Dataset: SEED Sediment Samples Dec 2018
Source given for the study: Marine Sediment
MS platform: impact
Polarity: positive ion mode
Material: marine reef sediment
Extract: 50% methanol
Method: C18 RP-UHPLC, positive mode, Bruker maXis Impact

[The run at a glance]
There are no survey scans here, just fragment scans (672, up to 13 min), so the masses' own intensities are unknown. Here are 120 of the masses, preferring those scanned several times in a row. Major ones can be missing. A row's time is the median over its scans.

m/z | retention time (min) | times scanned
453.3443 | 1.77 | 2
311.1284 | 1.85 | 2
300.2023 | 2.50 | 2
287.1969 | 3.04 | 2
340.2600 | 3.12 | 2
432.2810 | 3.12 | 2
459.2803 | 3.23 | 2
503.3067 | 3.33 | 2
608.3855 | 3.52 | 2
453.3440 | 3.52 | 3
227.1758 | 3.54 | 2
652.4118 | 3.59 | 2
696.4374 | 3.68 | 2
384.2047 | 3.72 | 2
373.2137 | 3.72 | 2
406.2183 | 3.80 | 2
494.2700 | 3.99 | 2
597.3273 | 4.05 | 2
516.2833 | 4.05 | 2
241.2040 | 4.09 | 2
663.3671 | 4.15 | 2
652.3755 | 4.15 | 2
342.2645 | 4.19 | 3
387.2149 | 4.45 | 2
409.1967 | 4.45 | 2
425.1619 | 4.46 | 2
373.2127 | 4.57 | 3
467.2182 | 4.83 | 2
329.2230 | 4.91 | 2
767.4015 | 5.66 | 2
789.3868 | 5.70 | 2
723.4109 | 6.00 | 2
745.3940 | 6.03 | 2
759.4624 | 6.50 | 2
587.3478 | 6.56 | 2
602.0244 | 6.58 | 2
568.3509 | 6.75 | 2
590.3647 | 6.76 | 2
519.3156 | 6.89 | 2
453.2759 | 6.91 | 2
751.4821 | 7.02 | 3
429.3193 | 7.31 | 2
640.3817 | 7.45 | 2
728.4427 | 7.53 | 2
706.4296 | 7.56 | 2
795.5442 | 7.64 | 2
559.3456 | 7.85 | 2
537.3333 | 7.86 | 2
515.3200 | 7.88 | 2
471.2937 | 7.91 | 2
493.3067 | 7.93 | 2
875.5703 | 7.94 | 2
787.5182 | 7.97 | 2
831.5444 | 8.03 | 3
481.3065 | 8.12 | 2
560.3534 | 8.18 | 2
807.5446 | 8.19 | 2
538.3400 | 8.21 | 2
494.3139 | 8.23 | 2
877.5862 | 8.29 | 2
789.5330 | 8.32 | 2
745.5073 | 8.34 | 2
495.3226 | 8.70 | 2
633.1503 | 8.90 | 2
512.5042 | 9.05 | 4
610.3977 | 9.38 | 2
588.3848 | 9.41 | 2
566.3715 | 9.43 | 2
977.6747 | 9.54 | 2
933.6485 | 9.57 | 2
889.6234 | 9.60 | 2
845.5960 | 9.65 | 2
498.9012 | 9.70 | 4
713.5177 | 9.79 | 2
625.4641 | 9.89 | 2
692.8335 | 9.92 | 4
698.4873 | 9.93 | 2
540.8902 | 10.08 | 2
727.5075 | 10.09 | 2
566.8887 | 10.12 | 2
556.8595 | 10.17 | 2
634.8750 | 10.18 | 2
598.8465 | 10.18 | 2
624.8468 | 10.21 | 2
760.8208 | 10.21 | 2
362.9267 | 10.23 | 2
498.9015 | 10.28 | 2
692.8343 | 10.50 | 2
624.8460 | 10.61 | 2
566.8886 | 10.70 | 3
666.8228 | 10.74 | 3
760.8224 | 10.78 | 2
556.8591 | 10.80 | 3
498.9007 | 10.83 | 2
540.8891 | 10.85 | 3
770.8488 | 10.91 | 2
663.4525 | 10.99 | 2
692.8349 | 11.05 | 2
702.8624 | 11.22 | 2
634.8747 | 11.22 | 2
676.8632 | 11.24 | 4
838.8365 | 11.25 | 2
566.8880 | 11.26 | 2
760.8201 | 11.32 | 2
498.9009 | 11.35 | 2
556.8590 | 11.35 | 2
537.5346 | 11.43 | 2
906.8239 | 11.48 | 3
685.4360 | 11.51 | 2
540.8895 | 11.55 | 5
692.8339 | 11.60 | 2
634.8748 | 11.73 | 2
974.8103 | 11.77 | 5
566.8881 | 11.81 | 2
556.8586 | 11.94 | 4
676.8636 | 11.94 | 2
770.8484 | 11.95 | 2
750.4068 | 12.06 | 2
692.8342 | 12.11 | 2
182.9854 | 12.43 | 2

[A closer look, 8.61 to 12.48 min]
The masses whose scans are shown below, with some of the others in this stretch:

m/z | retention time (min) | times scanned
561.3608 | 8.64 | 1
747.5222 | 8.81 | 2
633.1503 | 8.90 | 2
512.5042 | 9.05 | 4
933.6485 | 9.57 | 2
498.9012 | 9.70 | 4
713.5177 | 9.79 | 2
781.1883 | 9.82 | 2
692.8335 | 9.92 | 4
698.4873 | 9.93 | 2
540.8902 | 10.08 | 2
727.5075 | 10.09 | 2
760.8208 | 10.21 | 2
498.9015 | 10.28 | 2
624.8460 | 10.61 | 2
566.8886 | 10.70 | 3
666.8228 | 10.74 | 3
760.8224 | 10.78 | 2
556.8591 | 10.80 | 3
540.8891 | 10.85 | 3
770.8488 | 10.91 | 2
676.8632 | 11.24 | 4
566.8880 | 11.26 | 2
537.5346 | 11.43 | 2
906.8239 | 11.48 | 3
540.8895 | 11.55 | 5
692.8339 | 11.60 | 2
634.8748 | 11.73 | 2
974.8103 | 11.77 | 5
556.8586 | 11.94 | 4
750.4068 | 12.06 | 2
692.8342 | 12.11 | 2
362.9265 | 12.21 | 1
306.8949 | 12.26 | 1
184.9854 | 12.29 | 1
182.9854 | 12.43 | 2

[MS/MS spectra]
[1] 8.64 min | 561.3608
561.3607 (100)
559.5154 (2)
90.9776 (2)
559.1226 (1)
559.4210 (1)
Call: Best ion formula, uncertain: C25H49N6O8+.

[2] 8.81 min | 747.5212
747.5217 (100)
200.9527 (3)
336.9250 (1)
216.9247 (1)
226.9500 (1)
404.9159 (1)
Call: Best ion formula, uncertain: C38H76NaO12+. This scan alone may not settle the call.

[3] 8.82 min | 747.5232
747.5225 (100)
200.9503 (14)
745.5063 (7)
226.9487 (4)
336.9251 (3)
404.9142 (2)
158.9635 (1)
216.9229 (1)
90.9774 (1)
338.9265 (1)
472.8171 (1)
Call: Best ion formula, uncertain: C38H76NaO12+. This scan alone may not settle the call.

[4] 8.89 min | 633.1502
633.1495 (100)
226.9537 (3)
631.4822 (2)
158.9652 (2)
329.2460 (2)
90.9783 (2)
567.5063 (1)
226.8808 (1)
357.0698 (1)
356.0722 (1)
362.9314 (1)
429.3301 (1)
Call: Best ion formula, uncertain: C33H31Cl2N4O3S+. This scan alone may not settle the call.

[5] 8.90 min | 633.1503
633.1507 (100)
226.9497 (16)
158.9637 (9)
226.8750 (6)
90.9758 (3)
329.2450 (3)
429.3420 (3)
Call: Best ion formula, uncertain: C33H31Cl2N4O3S+. This scan alone may not settle the call.

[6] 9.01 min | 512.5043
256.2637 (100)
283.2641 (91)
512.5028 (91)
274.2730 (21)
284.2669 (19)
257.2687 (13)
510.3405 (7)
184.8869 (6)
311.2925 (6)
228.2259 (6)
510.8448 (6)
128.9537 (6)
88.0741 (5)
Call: Composition C32H66NO3+; not identified further. This scan alone may not settle the call.

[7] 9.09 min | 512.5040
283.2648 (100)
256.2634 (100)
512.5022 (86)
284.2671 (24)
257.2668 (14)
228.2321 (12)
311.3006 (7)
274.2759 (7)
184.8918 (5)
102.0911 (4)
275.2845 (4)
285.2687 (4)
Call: Composition C32H66NO3+; not identified further. This scan alone may not settle the call.

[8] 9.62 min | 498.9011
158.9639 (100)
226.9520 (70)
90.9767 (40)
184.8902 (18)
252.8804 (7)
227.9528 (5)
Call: Reads as salt cluster ion.

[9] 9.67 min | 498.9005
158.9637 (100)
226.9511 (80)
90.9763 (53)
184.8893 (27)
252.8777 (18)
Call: Reads as salt cluster ion.

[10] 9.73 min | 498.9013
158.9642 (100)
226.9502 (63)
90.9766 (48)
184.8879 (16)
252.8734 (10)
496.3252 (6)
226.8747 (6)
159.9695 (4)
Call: Reads as salt cluster ion.

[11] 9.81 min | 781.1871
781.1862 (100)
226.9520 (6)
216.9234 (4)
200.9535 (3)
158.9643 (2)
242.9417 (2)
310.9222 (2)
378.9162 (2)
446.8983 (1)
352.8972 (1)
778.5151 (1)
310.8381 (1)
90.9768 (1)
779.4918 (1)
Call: Reads as siloxane background ion. This scan alone may not settle the call.

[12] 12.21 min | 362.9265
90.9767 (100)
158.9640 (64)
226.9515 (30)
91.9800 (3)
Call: Reads as salt cluster ion.

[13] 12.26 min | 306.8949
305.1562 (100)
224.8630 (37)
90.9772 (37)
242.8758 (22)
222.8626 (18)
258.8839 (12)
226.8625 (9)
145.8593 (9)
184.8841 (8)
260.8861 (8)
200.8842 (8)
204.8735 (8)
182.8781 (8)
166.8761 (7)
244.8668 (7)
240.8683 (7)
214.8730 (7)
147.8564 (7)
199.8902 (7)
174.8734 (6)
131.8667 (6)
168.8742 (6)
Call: Reads as inorganic or metal-containing ion.

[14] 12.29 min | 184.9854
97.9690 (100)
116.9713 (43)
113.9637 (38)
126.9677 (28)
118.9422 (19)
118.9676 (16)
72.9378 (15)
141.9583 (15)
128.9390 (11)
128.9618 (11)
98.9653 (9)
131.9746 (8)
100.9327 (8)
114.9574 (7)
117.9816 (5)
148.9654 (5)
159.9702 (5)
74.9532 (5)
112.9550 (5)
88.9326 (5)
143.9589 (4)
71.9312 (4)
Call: Reads as inorganic or metal-containing ion.

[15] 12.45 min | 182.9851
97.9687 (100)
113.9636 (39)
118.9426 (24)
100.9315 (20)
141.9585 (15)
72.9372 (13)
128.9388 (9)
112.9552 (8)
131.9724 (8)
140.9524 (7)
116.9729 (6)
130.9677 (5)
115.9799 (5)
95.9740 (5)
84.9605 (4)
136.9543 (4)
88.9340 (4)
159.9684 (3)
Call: Reads as inorganic or metal-containing ion.

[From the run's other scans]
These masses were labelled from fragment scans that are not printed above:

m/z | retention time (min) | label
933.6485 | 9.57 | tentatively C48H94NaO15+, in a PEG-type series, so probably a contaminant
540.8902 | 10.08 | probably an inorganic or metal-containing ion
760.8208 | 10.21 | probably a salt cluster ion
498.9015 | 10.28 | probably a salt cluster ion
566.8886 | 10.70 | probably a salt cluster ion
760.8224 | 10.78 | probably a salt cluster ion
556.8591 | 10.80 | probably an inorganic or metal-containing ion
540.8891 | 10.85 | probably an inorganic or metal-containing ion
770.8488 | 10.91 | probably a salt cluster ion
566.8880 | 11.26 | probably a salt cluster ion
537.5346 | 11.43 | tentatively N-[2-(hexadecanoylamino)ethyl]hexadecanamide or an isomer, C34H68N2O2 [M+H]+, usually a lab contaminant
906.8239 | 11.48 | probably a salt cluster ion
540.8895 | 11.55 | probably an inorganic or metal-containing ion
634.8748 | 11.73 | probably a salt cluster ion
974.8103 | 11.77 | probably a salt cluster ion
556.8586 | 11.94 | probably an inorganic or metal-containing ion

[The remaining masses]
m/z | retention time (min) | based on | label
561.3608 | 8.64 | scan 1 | tentatively C25H49N6O8+
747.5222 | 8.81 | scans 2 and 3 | tentatively C38H76NaO12+
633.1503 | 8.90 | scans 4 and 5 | tentatively C33H31Cl2N4O3S+
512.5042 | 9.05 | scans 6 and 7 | probably C32H66NO3+
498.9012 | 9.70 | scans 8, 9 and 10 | probably a salt cluster ion
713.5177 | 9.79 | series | likely an ethoxylated polymer, one of a series with steps of C2H4O
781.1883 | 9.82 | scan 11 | probably a siloxane background ion
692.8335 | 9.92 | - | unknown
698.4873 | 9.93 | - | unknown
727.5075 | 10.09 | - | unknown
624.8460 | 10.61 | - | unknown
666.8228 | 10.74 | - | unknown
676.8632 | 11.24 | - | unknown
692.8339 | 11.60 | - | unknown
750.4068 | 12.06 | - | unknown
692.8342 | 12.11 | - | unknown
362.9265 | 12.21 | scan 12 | probably a salt cluster ion
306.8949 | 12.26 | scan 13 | probably an inorganic or metal-containing ion
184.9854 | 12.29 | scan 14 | probably an inorganic or metal-containing ion
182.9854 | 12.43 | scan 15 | probably an inorganic or metal-containing ion